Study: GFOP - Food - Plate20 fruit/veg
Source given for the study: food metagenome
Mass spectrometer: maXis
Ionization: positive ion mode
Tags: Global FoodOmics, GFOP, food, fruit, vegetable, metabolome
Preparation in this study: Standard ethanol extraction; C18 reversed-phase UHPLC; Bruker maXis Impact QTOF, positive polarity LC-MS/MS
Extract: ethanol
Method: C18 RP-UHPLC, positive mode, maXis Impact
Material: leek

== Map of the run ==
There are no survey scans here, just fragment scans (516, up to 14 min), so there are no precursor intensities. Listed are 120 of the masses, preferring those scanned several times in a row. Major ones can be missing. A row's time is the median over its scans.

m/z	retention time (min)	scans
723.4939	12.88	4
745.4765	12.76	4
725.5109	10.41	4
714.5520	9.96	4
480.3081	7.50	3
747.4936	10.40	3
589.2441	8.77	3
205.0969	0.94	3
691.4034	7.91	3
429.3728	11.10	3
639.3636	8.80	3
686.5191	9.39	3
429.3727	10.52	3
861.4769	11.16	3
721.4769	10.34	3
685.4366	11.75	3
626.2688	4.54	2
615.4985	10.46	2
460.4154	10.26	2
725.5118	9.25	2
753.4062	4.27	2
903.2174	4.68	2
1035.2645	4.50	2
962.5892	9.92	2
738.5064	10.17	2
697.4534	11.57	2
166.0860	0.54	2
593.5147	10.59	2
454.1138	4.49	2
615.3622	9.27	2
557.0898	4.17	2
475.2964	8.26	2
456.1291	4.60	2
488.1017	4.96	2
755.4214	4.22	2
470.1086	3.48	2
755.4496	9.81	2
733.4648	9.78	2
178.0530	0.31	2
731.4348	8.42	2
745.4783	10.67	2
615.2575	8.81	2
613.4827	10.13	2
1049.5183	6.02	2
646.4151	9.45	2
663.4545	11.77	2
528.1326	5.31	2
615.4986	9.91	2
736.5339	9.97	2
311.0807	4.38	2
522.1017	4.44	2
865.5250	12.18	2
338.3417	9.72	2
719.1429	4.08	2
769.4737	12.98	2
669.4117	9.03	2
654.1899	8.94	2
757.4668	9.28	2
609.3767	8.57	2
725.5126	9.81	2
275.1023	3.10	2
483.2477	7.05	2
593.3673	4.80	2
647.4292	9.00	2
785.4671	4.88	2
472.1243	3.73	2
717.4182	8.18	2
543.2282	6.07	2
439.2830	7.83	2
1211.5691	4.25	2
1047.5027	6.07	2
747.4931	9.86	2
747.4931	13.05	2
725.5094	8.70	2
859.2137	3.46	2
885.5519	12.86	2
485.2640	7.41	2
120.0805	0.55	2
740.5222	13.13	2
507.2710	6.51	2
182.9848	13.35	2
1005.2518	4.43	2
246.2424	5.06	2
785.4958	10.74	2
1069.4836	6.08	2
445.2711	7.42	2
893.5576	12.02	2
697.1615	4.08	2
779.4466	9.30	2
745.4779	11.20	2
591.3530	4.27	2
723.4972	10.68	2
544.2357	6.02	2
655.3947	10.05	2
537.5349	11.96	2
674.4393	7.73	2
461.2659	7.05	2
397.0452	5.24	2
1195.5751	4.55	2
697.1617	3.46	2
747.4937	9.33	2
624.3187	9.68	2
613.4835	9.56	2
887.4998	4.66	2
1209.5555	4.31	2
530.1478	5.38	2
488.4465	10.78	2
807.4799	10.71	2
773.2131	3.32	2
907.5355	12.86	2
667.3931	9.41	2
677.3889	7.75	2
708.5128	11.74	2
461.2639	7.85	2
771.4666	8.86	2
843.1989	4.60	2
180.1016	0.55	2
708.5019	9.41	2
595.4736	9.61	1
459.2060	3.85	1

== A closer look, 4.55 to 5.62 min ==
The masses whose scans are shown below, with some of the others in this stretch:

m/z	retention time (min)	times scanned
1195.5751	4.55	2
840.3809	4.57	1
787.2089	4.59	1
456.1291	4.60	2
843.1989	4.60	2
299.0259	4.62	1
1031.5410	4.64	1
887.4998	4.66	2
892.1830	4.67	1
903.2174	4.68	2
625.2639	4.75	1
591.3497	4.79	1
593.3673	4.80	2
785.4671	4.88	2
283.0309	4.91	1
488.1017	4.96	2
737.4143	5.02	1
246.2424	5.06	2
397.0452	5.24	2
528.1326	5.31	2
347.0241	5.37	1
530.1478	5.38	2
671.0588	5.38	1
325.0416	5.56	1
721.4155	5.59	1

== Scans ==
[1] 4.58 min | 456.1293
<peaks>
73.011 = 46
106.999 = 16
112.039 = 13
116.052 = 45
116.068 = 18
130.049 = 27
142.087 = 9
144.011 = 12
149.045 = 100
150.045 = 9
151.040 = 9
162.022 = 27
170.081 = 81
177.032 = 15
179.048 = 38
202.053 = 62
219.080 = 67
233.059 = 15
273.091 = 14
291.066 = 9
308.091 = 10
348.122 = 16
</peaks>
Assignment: Tentative composition C16H30N3O6S3+.
Peaks:
  m/z 291.066 C11H19N2OS3+
  m/z 273.091 C11H17N2O4S+
  m/z 202.053 C8H12NO3S+
  m/z 179.048 C5H11N2O3S+
  m/z 170.081 C8H12NO3+
  m/z 162.022 C5H8NO3S+
  m/z 144.011 C5H6NO2S+
  m/z 142.087 C7H12NO2+
  m/z 130.049 C5H8NO3+
  m/z 116.052 C5H10NS+
  m/z 112.039 C5H6NO2+
  m/z 106.999 C3H7S2+
  m/z 73.011 C3H5S+

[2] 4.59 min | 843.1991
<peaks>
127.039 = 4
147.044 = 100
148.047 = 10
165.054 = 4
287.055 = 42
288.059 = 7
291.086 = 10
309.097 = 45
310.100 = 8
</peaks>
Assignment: Ion C39H39O21+, likely [M+H]+ of C39H38O21; structure open.
Peaks:
  m/z 309.097 C15H17O7+
  m/z 291.086 C15H15O6+
  m/z 287.055 C15H11O6+
  m/z 165.054 C9H9O3+
  m/z 147.044 C9H7O2+
  m/z 127.039 C6H7O3+
Structure candidates for C39H38O21 [M+H]+, most likely first:
  O=C(O)CC(=O)OCC1OC(Oc2cc(=O)cc3oc(-c4ccc(O)c(O)c4)c(OC4OC(COC(=O)C=Cc5ccc(O)cc5)C(O)C(O)C4O)cc2-3)C(O)C(O)C1O: 0.07
  O=C(O)CC(=O)OCC1OC(Oc2c(-c3ccc(O)cc3)oc3cc(O)cc(O)c3c2=O)C(OC2OC(CO)C(O)C(O)C2OC(=O)C=Cc2ccc(O)cc2)C(O)C1O: 0.04
  other: 0.89

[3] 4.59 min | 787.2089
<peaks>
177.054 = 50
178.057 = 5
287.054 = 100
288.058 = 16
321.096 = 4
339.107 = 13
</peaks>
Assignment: Ion C37H39O19+, likely [M+H]+ of C37H38O19; structure open.
Peaks:
  m/z 339.107 C16H19O8+
  m/z 321.096 C16H17O7+
  m/z 287.054 C15H11O6+
  m/z 177.054 C10H9O3+
Structure candidates for C37H38O19 [M+H]+, most likely first:
  COc1cc(C=CC(=O)OCC2OC(OC3C(Oc4c(-c5ccc(O)cc5)oc5cc(O)cc(O)c5c4=O)OC(CO)C(O)C3O)C(O)C(O)C2O)ccc1O: 0.09
  COc1cc(C=CC(=O)OCC2OC(Oc3c(-c4ccc(O)cc4)oc4cc(OC5OC(CO)C(O)C(O)C5O)cc(O)c4c3=O)C(O)C(O)C2O)ccc1O: 0.05
  COc1cc(C=CC(=O)OC2C(Oc3cc(O)c4c(=O)c(OC5OC(CO)C(O)C(O)C5O)c(-c5ccc(O)cc5)oc4c3)OC(CO)C(O)C2O)ccc1O: 0.05
  Allivictoside F, COc1cc(C=CC(=O)OC2C(Oc3c(-c4ccc(O)cc4)oc4cc(OC5OC(CO)C(O)C(O)C5O)cc(O)c4c3=O)OC(CO)C(O)C2O)ccc1O: 0.04
  other: 0.77

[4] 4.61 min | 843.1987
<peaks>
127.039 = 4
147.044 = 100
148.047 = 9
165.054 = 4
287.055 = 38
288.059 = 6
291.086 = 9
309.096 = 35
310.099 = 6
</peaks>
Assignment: Ion C39H39O21+, likely [M+H]+ of C39H38O21; structure open.
Peaks:
  m/z 309.096 C15H17O7+
  m/z 291.086 C15H15O6+
  m/z 287.055 C15H11O6+
  m/z 165.054 C9H9O3+
  m/z 147.044 C9H7O2+
  m/z 127.039 C6H7O3+
Structure candidates for C39H38O21 [M+H]+, most likely first:
  O=C(O)CC(=O)OCC1OC(Oc2cc(=O)cc3oc(-c4ccc(O)c(O)c4)c(OC4OC(COC(=O)C=Cc5ccc(O)cc5)C(O)C(O)C4O)cc2-3)C(O)C(O)C1O: 0.07
  O=C(O)CC(=O)OCC1OC(Oc2c(-c3ccc(O)cc3)oc3cc(O)cc(O)c3c2=O)C(OC2OC(CO)C(O)C(O)C2OC(=O)C=Cc2ccc(O)cc2)C(O)C1O: 0.04
  other: 0.89

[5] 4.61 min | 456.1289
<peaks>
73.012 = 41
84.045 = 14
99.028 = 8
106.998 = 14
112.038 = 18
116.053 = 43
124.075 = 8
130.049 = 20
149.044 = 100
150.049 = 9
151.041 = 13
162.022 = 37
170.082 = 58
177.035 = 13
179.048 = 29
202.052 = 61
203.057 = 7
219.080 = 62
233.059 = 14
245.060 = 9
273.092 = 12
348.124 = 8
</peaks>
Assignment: Tentative composition C16H30N3O6S3+. Likely class: Carboxylic acids and derivatives.
Peaks:
  m/z 177.035 C8H7N3S+•
  m/z 162.022 C5H8NO3S+
  m/z 149.044 C5H9O5+
  m/z 130.049 C5H8NO3+
  m/z 124.075 C7H10NO+
  m/z 116.053 C5H10NS+
  m/z 112.038 C5H6NO2+
  m/z 84.045 C4H6NO+

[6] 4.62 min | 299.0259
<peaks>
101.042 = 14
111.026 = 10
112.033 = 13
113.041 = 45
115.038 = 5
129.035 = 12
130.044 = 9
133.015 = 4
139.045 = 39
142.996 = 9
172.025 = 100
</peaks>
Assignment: Unknown.

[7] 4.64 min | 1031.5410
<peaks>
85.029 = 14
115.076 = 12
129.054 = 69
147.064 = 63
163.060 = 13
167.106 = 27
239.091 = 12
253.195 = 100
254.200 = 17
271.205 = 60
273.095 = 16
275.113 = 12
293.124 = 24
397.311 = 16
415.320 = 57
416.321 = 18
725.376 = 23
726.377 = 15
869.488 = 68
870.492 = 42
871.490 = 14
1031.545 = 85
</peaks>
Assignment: Composition C51H83O21+; not identified further.
Peaks:
  m/z 1031.545 precursor
  m/z 869.488 C45H73O16+
  m/z 415.320 C27H43O3+
  m/z 397.311 C27H41O2+
  m/z 275.113 C12H19O7+
  m/z 271.205 C19H27O+
  m/z 253.195 C19H25+
  m/z 239.091 C12H15O5+
  m/z 167.106 C10H15O2+
  m/z 163.060 C6H11O5+
  m/z 147.064 C6H11O4+
  m/z 129.054 C6H9O3+
  m/z 115.076 C6H11O2+
  m/z 85.029 C4H5O2+

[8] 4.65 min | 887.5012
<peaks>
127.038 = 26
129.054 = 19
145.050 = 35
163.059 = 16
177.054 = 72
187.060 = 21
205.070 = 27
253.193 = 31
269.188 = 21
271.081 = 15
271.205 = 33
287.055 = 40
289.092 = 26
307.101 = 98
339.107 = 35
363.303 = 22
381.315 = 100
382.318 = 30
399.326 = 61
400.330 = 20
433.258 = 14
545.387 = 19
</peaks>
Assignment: Composition C45H75O17+; not identified further.
Peaks:
  m/z 433.258 C25H37O6+
  m/z 399.326 C27H43O2+
  m/z 381.315 C27H41O+
  m/z 363.303 C27H39+
  m/z 339.107 C16H19O8+
  m/z 307.101 C12H19O9+
  m/z 289.092 C12H17O8+
  m/z 287.055 C15H11O6+
  m/z 271.205 C19H27O+
  m/z 271.081 C12H15O7+
  m/z 205.070 C8H13O6+
  m/z 187.060 C8H11O5+
  m/z 177.054 C10H9O3+
  m/z 145.050 C6H9O4+
  m/z 129.054 C6H9O3+
  m/z 127.038 C6H7O3+

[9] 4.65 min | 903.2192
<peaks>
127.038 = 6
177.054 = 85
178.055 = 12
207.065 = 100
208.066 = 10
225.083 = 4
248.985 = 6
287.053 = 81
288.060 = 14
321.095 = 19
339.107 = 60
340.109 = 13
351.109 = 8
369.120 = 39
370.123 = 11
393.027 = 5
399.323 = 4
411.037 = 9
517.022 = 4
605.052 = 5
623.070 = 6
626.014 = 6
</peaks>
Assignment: Ion C41H43O23+, likely [M+H]+ of C41H42O23; structure open.
Peaks:
  m/z 623.070 C22H23O21+
  m/z 517.022 C22H13O15+
  m/z 339.107 C16H19O8+
  m/z 321.095 C16H17O7+
  m/z 207.065 C11H11O4+
  m/z 177.054 C10H9O3+
  m/z 127.038 C6H7O3+

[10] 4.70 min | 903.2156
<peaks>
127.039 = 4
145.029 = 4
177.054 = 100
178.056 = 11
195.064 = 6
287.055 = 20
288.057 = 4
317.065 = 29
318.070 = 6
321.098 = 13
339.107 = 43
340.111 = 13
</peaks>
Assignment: Tentative composition C41H43O23+. This scan alone may not settle the call.
Peaks:
  m/z 339.107 C16H19O8+
  m/z 317.065 C16H13O7+
  m/z 287.055 C15H11O6+
  m/z 177.054 C10H9O3+
  m/z 127.039 C6H7O3+

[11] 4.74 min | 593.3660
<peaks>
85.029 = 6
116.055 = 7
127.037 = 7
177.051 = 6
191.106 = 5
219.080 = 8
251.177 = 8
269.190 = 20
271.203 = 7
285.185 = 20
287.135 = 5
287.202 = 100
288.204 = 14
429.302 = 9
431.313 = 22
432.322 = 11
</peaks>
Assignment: Precursor loses C6H10O5 to 431.313. Small ions: 85.029 C4H5O2+.

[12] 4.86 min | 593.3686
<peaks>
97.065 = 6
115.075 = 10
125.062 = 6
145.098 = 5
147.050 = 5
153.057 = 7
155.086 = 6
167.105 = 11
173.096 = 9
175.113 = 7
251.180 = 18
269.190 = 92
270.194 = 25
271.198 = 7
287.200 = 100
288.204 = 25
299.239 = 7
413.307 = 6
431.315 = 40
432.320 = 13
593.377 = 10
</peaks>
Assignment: Precursor loses C6H10O5 to 431.315. Small ions: 115.075 C6H11O2+, 97.065 C6H9O+.

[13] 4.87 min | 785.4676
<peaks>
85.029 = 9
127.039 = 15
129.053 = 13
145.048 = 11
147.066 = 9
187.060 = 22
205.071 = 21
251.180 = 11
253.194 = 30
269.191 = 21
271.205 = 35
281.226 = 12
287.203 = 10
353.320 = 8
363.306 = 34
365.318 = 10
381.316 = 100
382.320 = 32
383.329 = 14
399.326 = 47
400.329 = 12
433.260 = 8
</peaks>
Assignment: Ion C41H69O14+, likely [M+H]+ of C41H68O14; structure open.
Peaks:
  m/z 399.326 C27H43O2+
  m/z 383.329 C27H43O+
  m/z 381.316 C27H41O+
  m/z 353.320 C26H41+
  m/z 281.226 C21H29+
  m/z 271.205 C19H27O+
  m/z 253.194 C19H25+
  m/z 251.180 C19H23+
  m/z 205.071 C8H13O6+
  m/z 187.060 C8H11O5+
  m/z 147.066 C6H11O4+
  m/z 127.039 C6H7O3+
  m/z 85.029 C4H5O2+

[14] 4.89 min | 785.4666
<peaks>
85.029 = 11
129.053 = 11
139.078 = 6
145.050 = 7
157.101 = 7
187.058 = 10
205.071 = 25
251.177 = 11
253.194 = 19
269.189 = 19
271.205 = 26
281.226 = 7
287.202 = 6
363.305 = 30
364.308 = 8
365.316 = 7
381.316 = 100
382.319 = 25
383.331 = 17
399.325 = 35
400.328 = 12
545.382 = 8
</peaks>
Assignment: Ion C41H69O14+, likely [M+H]+ of C41H68O14; structure open. Likely class: Steroids and steroid derivatives.
Peaks:
  m/z 545.382 C33H53O6+
  m/z 399.325 C27H43O2+
  m/z 383.331 C27H43O+
  m/z 381.316 C27H41O+
  m/z 363.305 C27H39+
  m/z 281.226 C21H29+
  m/z 271.205 C19H27O+
  m/z 269.189 C19H25O+
  m/z 253.194 C19H25+
  m/z 205.071 C8H13O6+
  m/z 157.101 C12H13+
  m/z 145.050 C6H9O4+
  m/z 129.053 C6H9O3+
  m/z 85.029 C4H5O2+

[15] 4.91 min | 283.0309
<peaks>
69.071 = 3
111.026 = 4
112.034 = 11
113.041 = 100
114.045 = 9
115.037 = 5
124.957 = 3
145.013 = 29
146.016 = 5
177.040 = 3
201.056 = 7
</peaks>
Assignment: Small ions: 145.013 C5H5O5+. Tentative formulas, best first: C10H11N4O2S2+, score 0.10.

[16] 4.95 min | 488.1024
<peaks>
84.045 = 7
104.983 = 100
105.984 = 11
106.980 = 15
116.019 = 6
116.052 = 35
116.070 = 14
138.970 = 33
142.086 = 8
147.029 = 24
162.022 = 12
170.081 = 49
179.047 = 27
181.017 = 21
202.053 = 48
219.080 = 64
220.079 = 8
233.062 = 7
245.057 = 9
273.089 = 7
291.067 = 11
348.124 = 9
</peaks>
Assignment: Small ions: 170.081 C8H12NO3+, 142.086 C7H12NO2+, 116.070 C5H10NO2+, 84.045 C4H6NO+.

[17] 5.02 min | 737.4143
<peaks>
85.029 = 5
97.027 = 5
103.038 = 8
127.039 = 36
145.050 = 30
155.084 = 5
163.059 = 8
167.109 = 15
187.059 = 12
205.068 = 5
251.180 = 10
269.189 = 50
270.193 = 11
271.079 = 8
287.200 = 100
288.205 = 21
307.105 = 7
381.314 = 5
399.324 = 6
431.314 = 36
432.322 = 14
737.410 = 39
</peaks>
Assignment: Small ions: 127.039 C6H7O3+, 103.038 C4H7O3+.

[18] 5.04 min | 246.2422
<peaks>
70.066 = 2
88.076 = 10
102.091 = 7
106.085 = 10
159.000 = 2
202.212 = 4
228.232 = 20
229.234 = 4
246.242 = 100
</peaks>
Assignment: Composition C14H32NO2+; not identified further.
Peaks:
  m/z 246.242 precursor
  m/z 228.232 C14H30NO+ (H2O lost)

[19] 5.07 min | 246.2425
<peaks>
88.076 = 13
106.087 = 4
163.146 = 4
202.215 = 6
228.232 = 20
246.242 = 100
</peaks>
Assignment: Composition C14H32NO2+; not identified further.
Peaks:
  m/z 246.242 precursor
  m/z 228.232 C14H30NO+ (H2O lost)
  m/z 106.087 C4H12NO2+
  m/z 88.076 C4H10NO+

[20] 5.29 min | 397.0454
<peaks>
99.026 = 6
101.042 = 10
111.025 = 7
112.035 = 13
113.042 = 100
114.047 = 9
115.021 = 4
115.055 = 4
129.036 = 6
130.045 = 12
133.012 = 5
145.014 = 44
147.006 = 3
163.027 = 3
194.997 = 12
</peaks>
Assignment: Small ions: 145.014 C5H5O5+. Tentative formulas, best first: C12H18N2O9PS+, score 0.28; C14H13N4O8S+, score 0.11.

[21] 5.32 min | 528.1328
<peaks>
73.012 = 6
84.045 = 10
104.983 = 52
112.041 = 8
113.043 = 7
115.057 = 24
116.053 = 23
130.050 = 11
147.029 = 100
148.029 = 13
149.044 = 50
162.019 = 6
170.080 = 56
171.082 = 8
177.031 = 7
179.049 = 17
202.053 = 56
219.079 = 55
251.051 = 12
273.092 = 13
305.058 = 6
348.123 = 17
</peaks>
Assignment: Small ions: 149.044 C5H9O5+, 130.050 C5H8NO3+.

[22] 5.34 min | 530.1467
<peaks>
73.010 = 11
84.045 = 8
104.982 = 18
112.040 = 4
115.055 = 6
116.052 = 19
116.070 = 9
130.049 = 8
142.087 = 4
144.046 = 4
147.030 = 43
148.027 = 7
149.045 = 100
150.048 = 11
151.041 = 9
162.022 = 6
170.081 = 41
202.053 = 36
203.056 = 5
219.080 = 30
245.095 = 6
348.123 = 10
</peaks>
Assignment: Reads as siloxane background ion.

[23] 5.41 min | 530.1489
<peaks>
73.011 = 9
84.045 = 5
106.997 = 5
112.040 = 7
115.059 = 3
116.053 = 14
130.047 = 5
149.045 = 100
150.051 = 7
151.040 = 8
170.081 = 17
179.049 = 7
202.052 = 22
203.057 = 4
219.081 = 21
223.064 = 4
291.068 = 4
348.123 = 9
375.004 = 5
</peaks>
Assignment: Reads as siloxane background ion.

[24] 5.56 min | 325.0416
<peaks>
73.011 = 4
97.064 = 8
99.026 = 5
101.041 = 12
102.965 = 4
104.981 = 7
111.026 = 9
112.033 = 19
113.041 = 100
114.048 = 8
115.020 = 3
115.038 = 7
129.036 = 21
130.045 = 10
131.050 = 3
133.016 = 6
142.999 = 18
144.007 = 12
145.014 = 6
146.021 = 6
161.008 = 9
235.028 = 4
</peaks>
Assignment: Small ions: 115.038 C5H7O3+. Tentative formulas, best first: C12H13N4O3S2+, score 0.14.

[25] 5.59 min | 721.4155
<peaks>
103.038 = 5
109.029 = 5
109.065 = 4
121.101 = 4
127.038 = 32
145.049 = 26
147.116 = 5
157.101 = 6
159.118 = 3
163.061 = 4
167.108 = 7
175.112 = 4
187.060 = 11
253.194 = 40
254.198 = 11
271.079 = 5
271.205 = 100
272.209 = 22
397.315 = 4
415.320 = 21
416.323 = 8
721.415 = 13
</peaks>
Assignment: Tentative composition C39H61O12+. Likely class: Steroids and steroid derivatives.
Peaks:
  m/z 721.415 precursor
  m/z 415.320 C27H43O3+
  m/z 271.205 C19H27O+
  m/z 253.194 C19H25+
  m/z 187.060 C8H11O5+
  m/z 157.101 C12H13+
  m/z 147.116 C11H15+
  m/z 145.049 C6H9O4+
  m/z 127.038 C6H7O3+
  m/z 121.101 C9H13+
  m/z 109.029 C6H5O2+
  m/z 103.038 C4H7O3+

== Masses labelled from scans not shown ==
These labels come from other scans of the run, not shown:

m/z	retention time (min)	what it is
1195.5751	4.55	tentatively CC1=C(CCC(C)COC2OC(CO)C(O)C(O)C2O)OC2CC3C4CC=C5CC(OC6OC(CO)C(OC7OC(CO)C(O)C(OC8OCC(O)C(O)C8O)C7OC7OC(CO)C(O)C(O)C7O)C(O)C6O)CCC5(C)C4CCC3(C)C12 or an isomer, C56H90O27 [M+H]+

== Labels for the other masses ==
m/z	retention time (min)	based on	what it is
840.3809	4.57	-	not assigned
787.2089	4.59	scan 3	probably C37H38O19 [M+H]+
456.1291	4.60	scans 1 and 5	tentatively C16H30N3O6S3+
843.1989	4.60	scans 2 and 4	probably C39H38O21 [M+H]+
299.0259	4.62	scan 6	not assigned
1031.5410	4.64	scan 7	C51H83O21+
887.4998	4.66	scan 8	C45H75O17+
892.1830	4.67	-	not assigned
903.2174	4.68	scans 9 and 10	probably C41H42O23 [M+H]+
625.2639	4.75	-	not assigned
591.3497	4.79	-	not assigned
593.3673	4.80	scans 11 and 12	not assigned
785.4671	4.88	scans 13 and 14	probably C41H68O14 [M+H]+
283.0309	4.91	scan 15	not assigned
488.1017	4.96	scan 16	not assigned
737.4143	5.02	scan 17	not assigned
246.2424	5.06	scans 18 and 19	C14H32NO2+
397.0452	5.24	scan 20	not assigned
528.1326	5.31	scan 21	not assigned
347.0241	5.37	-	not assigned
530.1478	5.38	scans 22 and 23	probably a siloxane background ion
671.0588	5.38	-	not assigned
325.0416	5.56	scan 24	not assigned
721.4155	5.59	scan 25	tentatively C39H61O12+